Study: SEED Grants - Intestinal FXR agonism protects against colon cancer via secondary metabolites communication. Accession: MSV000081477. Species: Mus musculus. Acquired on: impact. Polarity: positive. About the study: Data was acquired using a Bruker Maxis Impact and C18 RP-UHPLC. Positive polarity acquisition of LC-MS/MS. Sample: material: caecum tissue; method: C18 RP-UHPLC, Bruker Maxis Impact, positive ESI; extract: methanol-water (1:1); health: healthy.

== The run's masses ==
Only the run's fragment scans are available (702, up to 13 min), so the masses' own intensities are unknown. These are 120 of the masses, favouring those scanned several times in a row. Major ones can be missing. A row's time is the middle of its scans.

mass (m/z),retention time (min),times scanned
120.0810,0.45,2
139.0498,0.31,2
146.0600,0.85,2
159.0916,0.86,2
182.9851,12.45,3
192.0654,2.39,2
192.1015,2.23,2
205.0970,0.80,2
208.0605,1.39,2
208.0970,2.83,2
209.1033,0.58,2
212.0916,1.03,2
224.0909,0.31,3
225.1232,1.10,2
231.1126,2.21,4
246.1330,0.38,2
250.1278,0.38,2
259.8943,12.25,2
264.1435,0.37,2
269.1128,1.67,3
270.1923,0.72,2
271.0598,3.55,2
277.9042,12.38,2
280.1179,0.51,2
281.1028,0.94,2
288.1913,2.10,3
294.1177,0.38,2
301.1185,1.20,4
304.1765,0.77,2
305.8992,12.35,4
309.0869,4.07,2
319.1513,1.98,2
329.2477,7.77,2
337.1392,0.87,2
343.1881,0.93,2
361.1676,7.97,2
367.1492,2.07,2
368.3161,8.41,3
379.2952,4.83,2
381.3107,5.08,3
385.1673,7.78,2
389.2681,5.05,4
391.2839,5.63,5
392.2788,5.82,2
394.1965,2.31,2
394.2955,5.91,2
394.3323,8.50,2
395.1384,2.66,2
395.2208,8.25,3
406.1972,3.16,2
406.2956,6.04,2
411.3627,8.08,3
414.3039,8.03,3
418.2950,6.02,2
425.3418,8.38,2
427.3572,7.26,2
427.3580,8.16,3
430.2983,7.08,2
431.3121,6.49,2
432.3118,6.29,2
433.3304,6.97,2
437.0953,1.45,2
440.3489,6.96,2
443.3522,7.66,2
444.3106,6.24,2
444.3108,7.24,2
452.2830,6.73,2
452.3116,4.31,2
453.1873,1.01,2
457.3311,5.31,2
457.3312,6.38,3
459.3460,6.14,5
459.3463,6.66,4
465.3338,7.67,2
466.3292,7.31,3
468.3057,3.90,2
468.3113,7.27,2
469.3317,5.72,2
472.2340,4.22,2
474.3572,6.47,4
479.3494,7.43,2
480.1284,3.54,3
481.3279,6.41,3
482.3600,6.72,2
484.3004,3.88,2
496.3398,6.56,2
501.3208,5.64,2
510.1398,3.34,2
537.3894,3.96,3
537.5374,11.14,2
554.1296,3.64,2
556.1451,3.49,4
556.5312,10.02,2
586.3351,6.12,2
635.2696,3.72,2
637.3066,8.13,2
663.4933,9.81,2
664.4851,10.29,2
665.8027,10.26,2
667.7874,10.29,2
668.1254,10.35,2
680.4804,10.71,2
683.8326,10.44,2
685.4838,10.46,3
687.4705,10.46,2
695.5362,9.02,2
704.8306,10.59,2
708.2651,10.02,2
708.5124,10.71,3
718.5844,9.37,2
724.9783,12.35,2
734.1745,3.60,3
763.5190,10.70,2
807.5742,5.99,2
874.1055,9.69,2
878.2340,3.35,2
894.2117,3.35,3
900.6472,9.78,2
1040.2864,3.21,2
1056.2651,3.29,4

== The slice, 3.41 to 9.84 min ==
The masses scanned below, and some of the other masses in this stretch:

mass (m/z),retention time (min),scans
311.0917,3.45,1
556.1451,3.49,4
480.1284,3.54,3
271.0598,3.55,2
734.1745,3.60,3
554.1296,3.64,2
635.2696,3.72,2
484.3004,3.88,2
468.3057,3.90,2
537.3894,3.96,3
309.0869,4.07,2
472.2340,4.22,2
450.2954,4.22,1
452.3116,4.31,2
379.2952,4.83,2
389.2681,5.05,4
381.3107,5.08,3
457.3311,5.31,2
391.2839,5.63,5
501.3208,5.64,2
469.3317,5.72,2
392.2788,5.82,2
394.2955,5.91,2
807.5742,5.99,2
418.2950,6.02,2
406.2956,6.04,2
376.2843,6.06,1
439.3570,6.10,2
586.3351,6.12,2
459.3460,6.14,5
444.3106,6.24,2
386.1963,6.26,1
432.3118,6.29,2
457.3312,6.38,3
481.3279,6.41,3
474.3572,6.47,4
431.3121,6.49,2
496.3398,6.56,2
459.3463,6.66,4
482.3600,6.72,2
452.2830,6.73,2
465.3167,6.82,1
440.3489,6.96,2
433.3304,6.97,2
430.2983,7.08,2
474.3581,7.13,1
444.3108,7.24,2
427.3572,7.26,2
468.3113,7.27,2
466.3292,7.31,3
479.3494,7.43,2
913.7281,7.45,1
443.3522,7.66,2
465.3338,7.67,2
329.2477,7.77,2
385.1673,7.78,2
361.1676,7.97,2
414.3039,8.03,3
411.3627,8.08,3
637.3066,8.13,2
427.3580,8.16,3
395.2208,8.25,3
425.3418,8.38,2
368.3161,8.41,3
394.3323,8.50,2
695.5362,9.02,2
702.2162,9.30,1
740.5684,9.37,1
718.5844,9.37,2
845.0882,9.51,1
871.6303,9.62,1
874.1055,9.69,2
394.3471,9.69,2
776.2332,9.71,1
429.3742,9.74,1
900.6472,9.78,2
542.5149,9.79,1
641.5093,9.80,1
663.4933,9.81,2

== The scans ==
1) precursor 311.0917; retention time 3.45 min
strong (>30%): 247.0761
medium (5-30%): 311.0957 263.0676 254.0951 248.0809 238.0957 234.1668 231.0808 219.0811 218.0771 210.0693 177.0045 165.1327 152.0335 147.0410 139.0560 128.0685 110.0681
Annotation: The ion is C18H15O5+. (p = 0.94).
Peaks: m/z 219.0811 C16H11O+ (loss of C2H4O4); m/z 231.0808 C17H11O+ (loss of CH4O4); m/z 247.0761 C17H11O2+ (loss of CH2O2 + H2O)

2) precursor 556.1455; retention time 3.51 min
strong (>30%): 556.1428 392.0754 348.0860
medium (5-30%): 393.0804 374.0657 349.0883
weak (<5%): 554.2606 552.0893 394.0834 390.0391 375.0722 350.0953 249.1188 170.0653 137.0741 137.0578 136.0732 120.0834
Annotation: Tentative formulas, best first: C22H31NNaO12S+, score 0.09.

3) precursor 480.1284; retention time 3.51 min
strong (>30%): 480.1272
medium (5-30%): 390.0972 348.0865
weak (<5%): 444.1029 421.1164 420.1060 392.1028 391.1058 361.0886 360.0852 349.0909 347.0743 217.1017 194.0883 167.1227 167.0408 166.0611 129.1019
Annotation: Likely formula C25H21NO9 ([M+H]+, ion C25H22NO9+). (p = 0.82).
Peaks: m/z 217.1017 C17H13+; m/z 348.0865 C20H14NO5+; m/z 360.0852 C21H14NO5+; m/z 390.0972 C22H16NO6+ (loss of C3H6O3); m/z 391.1058 C22H17NO6+•; m/z 420.1060 C23H18NO7+ (loss of C2H4O2); m/z 480.1272 precursor
Candidates for C25H21NO9 [M+H]+, with the chance of each: O=C1OC2(c3ccc(O)cc3Oc3cc(O)ccc32)c2ccc(NC3OCC(O)C(O)C3O)cc21 (in silico): 10%; O=C1OC2(c3ccc(O)cc3Oc3cc(O)ccc32)c2cc(NC3OCC(O)C(O)C3O)ccc21 (in silico): 9%; not listed: 81%

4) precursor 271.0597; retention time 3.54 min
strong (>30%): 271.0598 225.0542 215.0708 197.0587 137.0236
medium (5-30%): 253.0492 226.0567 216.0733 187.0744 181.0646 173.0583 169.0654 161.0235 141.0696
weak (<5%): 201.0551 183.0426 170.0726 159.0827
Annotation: The ion is C15H11O5+. (p = 1.00).
Peaks: m/z 137.0236 C7H5O3+; m/z 141.0696 C11H9+; m/z 161.0235 C9H5O3+; m/z 169.0654 C12H9O+; m/z 181.0646 C13H9O+ (loss of C2H2O4); m/z 201.0551 C12H9O3+ (loss of C3H2O2); m/z 215.0708 C13H11O3+ (loss of C2O2); m/z 225.0542 C14H9O3+ (loss of CH2O2); m/z 253.0492 C15H9O4+ (loss of H2O); m/z 271.0598 precursor

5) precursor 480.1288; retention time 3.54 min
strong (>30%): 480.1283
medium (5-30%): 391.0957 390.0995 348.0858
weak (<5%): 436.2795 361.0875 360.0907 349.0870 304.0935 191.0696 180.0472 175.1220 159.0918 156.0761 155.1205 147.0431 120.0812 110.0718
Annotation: Best ion formula, uncertain: C25H22NO9+. A better scan would help confirm this.

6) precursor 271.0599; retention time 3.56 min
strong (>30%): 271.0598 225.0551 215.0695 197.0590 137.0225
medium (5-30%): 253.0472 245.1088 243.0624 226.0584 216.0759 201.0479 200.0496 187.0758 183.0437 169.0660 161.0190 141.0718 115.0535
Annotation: The ion is C15H11O5+. A better scan would help confirm this. (p = 0.98).
Peaks: m/z 115.0535 C9H7+; m/z 137.0225 C7H5O3+; m/z 183.0437 C12H7O2+ (loss of C3H4O3); m/z 187.0758 C12H11O2+ (loss of C3O3); m/z 197.0590 C13H9O2+ (loss of C2H2O3); m/z 215.0695 C13H11O3+ (loss of C2O2); m/z 225.0551 C14H9O3+ (loss of CH2O2); m/z 271.0598 precursor
Candidates for C15H10O5 [M+H]+, with the chance of each: 3',4',7-Trihydroxyisoflavone, O=c1c(-c2ccc(O)c(O)c2)coc2cc(O)ccc12: 10%; sulfuretin, O=C1C(=Cc2ccc(O)c(O)c2)Oc2cc(O)ccc21: 9%; O=C1C(=Cc2ccc(O)c(O)c2)Oc2cccc(O)c21: 7%; not listed: 74%

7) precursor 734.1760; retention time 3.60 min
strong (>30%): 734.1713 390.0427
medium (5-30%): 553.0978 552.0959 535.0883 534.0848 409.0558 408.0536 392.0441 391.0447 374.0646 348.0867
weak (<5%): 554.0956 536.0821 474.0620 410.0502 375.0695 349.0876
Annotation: Unknown.

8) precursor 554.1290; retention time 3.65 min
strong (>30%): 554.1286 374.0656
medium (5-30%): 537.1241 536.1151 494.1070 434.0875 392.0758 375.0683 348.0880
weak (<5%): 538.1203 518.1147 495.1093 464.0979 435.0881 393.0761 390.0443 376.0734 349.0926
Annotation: Level 4: C20H19F3N9O5P | [M+H]+.
Peaks: m/z 494.1070 C18H16F3N9O3P+ (loss of C2H4O2); m/z 536.1151 C20H18F3N9O4P+ (loss of H2O); m/z 537.1241 C20H19F3N9O4P+•; m/z 554.1286 precursor

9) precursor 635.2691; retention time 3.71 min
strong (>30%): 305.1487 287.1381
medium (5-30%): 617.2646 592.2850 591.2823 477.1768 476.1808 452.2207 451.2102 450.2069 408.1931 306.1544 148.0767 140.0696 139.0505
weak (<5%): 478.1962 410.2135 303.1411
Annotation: Likely formula C33H38N4O9 ([M+H]+, ion C33H39N4O9+). (p = 0.91).
Peaks: m/z 139.0505 C6H7N2O2+; m/z 140.0696 C5H8N4O+•; m/z 148.0767 C9H10NO+; m/z 287.1381 C16H19N2O3+; m/z 303.1411 C9H23N2O9+; m/z 305.1487 C16H21N2O4+; m/z 450.2069 C30H28NO3+; m/z 476.1808 C26H26N3O6+; m/z 477.1768 C25H25N4O6+; m/z 478.1962 C26H28N3O6+; m/z 591.2823 C32H39N4O7+ (loss of CO2)

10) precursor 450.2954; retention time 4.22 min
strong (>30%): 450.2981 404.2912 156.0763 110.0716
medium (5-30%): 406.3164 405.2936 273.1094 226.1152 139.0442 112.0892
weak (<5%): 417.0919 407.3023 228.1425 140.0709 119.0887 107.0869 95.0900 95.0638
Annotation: The ion is C24H40N3O5+. (p = 0.97).
Peaks: m/z 110.0716 C5H8N3+; m/z 140.0709 C7H10NO2+; m/z 156.0763 C6H10N3O2+; m/z 404.2912 C23H38N3O3+ (loss of CH2O2); m/z 450.2981 precursor

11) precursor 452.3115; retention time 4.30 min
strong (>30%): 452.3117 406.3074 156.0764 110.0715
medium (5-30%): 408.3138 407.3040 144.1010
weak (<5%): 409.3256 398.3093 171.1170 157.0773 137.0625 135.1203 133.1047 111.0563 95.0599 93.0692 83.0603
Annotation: Likely formula C24H41N3O5 ([M+H]+, ion C24H42N3O5+). (p = 0.92).
Peaks: m/z 83.0603 C4H7N2+; m/z 93.0692 C7H9+; m/z 95.0599 C5H7N2+; m/z 110.0715 C5H8N3+; m/z 111.0563 C5H7N2O+; m/z 144.1010 C7H14NO2+; m/z 156.0764 C6H10N3O2+; m/z 171.1170 C13H15+; m/z 406.3074 C23H40N3O3+ (loss of CH2O2); m/z 452.3117 precursor
Candidates for C24H41N3O5 [M+H]+, with the chance of each: O=C(O)CCCCCCCCCCCCCCCCC(=O)NC(Cc1cnc[nH]1)C(=O)O (in silico): 12%; O=C(CCCCCCCC1OC1CCCCCCCCO)NC(Cc1cnc[nH]1)C(=O)O (in silico): 4%; not listed: 84%

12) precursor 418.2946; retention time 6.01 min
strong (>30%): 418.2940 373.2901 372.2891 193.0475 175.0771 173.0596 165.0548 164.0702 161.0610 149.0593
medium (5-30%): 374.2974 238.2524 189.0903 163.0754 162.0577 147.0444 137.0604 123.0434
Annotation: The ion is C25H40NO4+. (p = 0.93).
Peaks: m/z 123.0434 C7H7O2+; m/z 137.0604 C8H9O2+; m/z 147.0444 C9H7O2+; m/z 149.0593 C9H9O2+; m/z 163.0754 C10H11O2+; m/z 164.0702 C9H10NO2+; m/z 165.0548 C9H9O3+; m/z 173.0596 C11H9O2+; m/z 189.0903 C12H13O2+; m/z 238.2524 C16H32N+; m/z 372.2891 C24H38NO2+ (loss of CH2O2)

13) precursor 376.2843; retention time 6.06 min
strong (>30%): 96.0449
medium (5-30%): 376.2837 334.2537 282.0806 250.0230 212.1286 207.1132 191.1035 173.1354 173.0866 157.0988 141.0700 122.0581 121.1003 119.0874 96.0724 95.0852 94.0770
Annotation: The ion is C23H38NO3+. (p = 0.97).
Peaks: m/z 95.0852 C7H11+; m/z 96.0449 C5H6NO+; m/z 121.1003 C9H13+; m/z 141.0700 C11H9+; m/z 212.1286 C11H18NO3+; m/z 376.2837 precursor
Candidates for C23H34O3 [M+NH4]+, with the chance of each: Pregnenolone acetate, CC(=O)OC1CCC2(C)C(=CCC3C2CCC2(C)C(C(C)=O)CCC32)C1: 28%; not listed: 72%

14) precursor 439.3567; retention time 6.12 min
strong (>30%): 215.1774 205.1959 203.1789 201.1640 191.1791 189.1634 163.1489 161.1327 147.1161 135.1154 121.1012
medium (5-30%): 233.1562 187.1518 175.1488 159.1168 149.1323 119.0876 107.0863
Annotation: The ion is C30H47O2+. (p = 1.00).
Peaks: m/z 107.0863 C8H11+; m/z 121.1012 C9H13+; m/z 147.1161 C11H15+; m/z 149.1323 C11H17+; m/z 159.1168 C12H15+; m/z 161.1327 C12H17+; m/z 163.1489 C12H19+; m/z 175.1488 C13H19+; m/z 189.1634 C14H21+; m/z 191.1791 C14H23+; m/z 201.1640 C15H21+; m/z 203.1789 C15H23+; m/z 205.1959 C15H25+

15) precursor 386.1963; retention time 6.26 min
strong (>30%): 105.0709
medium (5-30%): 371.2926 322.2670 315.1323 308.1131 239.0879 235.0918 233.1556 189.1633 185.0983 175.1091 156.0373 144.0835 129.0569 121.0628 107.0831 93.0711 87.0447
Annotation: Best ion formula, uncertain: C22H28NO5+.

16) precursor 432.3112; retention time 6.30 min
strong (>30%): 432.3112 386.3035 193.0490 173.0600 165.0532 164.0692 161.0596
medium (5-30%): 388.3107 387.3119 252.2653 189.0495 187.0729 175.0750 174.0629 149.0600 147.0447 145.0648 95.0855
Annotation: Best ion formula, uncertain: C26H42NO4+. A better scan would help confirm this.

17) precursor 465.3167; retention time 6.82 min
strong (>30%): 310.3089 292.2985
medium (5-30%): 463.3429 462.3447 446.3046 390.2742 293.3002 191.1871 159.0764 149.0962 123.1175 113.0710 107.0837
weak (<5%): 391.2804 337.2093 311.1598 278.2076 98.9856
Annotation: Best ion formula, uncertain: C23H47NO6P+. What was isolated is the M+1 isotope of that ion.

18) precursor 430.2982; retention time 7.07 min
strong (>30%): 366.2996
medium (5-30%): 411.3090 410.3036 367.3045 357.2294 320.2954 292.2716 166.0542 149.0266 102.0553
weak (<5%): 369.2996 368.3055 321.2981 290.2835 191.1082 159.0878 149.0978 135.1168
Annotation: Likely formula C23H43NO4S ([M+H]+, ion C23H44NO4S+). (p = 0.95).
Peaks: m/z 102.0553 C4H8NO2+; m/z 149.0266 C5H9O3S+; m/z 166.0542 C5H12NO3S+; m/z 320.2954 C21H38NO+; m/z 366.2996 C22H40NO3+ (loss of CH4OS)

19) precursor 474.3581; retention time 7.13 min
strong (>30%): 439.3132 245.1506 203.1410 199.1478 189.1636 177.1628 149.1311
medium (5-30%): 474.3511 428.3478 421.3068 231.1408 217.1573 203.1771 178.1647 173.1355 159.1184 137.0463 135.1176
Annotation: The ion is C29H48NO4+.

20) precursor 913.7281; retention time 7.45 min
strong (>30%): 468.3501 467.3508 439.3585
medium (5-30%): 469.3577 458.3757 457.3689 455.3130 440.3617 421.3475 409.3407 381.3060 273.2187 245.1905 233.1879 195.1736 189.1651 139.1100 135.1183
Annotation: Best ion formula, uncertain: C60H97O6+. (p = 0.86).
Peaks: m/z 195.1736 C13H23O+; m/z 245.1905 C17H25O+; m/z 421.3475 C30H45O+; m/z 439.3585 C30H47O2+; m/z 457.3689 C30H49O3+; m/z 458.3757 C30H50O3+•; m/z 467.3508 C31H47O3+

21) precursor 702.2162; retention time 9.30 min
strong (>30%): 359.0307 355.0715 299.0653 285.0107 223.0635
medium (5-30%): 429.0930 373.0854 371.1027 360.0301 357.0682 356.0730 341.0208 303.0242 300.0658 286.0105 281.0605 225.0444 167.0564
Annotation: Likely siloxane background ion. (p = 0.95)

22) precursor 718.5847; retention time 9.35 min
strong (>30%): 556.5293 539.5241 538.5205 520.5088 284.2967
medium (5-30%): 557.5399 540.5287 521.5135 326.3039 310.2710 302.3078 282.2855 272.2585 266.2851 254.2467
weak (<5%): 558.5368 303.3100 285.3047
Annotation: Probably HexCer 34:0;O3, C40H79NO9, as [M+H]+. (p = 0.77).
Peaks: m/z 254.2467 C16H32NO+; m/z 266.2851 C18H36N+; m/z 272.2585 C16H34NO2+; m/z 520.5088 C34H66NO2+; m/z 538.5205 C34H68NO3+; m/z 556.5293 C34H70NO4+

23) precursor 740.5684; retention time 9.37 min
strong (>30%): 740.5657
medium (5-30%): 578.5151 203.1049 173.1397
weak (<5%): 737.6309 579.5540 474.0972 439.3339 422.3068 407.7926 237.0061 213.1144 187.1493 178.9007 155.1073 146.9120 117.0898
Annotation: Elutes with scan 22, and together they fit one molecule, C40H79NO9, as [M+H]+ there and [M+Na]+ here. So this ion is probably C40H79NNaO9+.

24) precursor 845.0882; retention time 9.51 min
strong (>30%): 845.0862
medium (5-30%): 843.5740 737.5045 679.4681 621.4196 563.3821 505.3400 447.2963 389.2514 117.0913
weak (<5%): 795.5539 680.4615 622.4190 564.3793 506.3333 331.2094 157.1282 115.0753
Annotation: By mass alone: 117.0913 C6H13O2+, 115.0753 C6H11O2+.

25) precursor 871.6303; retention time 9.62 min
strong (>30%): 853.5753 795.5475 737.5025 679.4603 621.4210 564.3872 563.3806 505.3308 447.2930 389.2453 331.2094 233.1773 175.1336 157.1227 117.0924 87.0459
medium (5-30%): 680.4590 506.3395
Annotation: By mass alone: 157.1227 C9H17O2+.

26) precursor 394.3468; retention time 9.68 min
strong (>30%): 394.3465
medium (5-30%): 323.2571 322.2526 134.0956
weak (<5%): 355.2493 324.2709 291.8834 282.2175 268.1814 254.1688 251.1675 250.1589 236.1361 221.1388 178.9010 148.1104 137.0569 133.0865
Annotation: Likely DODPA, CC(C)(C)CC(C)(C)c1ccc(Nc2ccc(C(C)(C)CC(C)(C)C)cc2)cc1 (C28H43N, [M+H]+). A better scan would help confirm this. (p = 0.72).
Peaks: m/z 134.0956 C9H12N+; m/z 322.2526 C23H32N+ (piece *C(C)(C)c1ccc(Nc2ccc(C(C)(C)CC(C)(C)C)cc2)cc1); m/z 394.3465 precursor
Candidates for C28H43N [M+H]+, with the chance of each: DODPA, CC(C)(C)CC(C)(C)c1ccc(Nc2ccc(C(C)(C)CC(C)(C)C)cc2)cc1: 72%; CCC(C)CC(C)(C)c1ccc(Nc2ccc(C(C)(C)CC(C)(C)C)cc2)cc1: 5%; not listed: 23%

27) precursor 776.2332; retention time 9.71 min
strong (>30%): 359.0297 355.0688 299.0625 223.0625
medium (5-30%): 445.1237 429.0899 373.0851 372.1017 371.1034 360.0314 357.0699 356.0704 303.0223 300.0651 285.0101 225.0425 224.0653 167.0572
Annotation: Likely siloxane background ion. (p = 0.95)

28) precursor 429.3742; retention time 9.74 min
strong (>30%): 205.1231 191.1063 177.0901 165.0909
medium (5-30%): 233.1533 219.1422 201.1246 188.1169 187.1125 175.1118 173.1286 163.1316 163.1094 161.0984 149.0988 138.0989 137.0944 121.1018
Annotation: The ion is C29H49O2+. A better scan would help confirm this. (p = 0.96).
Peaks: m/z 121.1018 C9H13+; m/z 165.0909 C10H13O2+; m/z 175.1118 C12H15O+; m/z 177.0901 C11H13O2+; m/z 187.1125 C13H15O+; m/z 191.1063 C12H15O2+; m/z 205.1231 C13H17O2+; m/z 233.1533 C15H21O2+

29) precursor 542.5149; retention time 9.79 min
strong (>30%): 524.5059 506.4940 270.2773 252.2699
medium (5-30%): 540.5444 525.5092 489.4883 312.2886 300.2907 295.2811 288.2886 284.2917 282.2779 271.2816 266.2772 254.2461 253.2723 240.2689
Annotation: Likely formula C33H67NO4 ([M+H]+, ion C33H68NO4+).

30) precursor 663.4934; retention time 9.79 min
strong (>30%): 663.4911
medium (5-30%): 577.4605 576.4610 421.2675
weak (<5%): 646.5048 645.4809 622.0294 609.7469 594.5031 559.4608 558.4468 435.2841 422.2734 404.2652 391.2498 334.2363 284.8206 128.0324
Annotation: Likely formula C36H68N2O7 ([M+Na]+, ion C36H68N2NaO7+). A better scan would help confirm this. (p = 0.91).
Peaks: m/z 128.0324 C3H7NNaO3+; m/z 404.2652 C20H38NO7+; m/z 421.2675 C21H38N2NaO5+; m/z 435.2841 C22H40N2NaO5+; m/z 558.4468 C33H61NNaO4+; m/z 559.4608 C35H61NO4+•; m/z 645.4809 C36H66N2NaO6+ (loss of H2O); m/z 663.4911 precursor
Candidates for C36H68N2O7 [M+Na]+, with the chance of each: CC(C)CCCCCCCCCCCC(=O)OC(CCCCCCCCCCC(C)C)CC(=O)NCC(=O)NC(CO)C(=O)O: 28%; NAGlySer 15:0/16:0, CCCCCCCCCCCCCCC(=O)OC(CCCCCCCC)CCCCCCC(=O)NCC(=O)NC(CO)C(=O)O: 13%; Topostin D (D640), CCCCCCCCCCCCCC(CC(=O)NCC(=O)NC(CO)C(=O)O)OC(=O)CCCCCCCCCCCC(C)C: 10%; not listed: 49%

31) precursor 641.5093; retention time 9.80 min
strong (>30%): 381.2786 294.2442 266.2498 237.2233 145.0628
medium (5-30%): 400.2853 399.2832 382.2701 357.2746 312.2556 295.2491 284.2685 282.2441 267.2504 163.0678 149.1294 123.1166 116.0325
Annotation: Comes out with scan 30, and together they fit one molecule, C36H68N2O7, as [M+Na]+ there and [M+H]+ here. The ion is then C36H69N2O7+.

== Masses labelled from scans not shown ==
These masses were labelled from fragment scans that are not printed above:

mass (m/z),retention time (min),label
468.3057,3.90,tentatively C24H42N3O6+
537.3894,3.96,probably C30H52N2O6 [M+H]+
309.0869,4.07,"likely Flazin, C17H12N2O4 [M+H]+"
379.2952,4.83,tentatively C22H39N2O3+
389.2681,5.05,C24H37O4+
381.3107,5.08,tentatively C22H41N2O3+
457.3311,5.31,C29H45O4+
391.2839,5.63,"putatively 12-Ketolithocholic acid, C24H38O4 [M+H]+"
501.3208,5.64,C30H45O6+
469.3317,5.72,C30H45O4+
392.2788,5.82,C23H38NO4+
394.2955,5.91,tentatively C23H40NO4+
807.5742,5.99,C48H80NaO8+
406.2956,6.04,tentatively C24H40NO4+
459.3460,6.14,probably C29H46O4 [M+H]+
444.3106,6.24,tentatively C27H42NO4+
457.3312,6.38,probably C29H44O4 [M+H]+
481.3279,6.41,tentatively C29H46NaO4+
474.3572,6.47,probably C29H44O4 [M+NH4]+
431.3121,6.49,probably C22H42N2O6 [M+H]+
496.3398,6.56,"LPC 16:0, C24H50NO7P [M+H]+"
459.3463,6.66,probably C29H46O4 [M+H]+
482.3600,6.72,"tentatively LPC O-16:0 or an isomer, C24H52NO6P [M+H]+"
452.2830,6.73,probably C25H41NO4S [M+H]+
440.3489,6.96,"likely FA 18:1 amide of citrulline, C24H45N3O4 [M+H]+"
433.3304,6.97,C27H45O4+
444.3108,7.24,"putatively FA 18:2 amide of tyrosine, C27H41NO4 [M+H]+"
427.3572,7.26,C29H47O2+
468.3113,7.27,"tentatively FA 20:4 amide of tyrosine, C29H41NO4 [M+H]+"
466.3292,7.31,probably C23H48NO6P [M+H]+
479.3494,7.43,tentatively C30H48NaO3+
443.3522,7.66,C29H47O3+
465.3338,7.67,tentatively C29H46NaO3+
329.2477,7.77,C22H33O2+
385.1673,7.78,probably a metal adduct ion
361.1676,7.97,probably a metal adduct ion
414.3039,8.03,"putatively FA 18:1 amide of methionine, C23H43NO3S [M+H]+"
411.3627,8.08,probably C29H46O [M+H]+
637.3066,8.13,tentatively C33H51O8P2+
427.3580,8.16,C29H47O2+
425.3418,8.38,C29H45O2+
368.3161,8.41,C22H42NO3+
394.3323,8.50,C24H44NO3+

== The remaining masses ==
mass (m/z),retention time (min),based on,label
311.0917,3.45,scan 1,C18H15O5+
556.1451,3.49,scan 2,unassigned
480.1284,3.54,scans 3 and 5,probably C25H21NO9 [M+H]+
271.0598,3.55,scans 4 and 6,C15H11O5+
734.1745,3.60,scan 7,unassigned
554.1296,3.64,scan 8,probably C20H19F3N9O5P [M+H]+
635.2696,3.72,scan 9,probably C33H38N4O9 [M+H]+
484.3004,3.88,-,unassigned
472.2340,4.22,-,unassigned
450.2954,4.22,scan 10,C24H40N3O5+
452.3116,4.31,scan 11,probably C24H41N3O5 [M+H]+
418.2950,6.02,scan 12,C25H40NO4+
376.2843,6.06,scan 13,C23H38NO3+
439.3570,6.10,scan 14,C30H47O2+
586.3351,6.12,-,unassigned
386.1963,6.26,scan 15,tentatively C22H28NO5+
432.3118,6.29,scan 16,tentatively C26H42NO4+
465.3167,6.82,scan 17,perhaps an isotope peak of C23H47NO6P+
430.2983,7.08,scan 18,probably C23H43NO4S [M+H]+
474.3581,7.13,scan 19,probably C29H48NO4+
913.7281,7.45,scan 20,tentatively C60H97O6+
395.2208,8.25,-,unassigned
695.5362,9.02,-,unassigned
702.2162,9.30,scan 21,probably a siloxane background ion
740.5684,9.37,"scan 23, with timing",probably [M+Na]+ of the molecule that gives 718.5844 (likely HexCer 34:0;O3)
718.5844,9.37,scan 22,"likely HexCer 34:0;O3, C40H79NO9 [M+H]+"
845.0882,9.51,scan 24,unassigned
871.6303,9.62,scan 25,unassigned
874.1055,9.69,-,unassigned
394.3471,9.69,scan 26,"likely DODPA, C28H43N [M+H]+, usually a lab contaminant"
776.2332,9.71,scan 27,probably a siloxane background ion
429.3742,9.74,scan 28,probably C29H49O2+
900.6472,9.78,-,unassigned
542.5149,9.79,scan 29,probably C33H67NO4 [M+H]+
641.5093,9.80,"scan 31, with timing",probably [M+H]+ of the molecule that gives 663.4933 (C36H68N2O7)
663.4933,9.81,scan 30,probably C36H68N2O7 [M+Na]+

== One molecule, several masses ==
- At 9.37 min, 2 masses probably come from one molecule, likely HexCer 34:0;O3 (C40H79NO9): 718.5844 [M+H]+ and 740.5684 [M+Na]+.
- At 9.81 min, 2 masses probably come from one molecule, C36H68N2O7: 663.4933 [M+Na]+ and 641.5093 [M+H]+.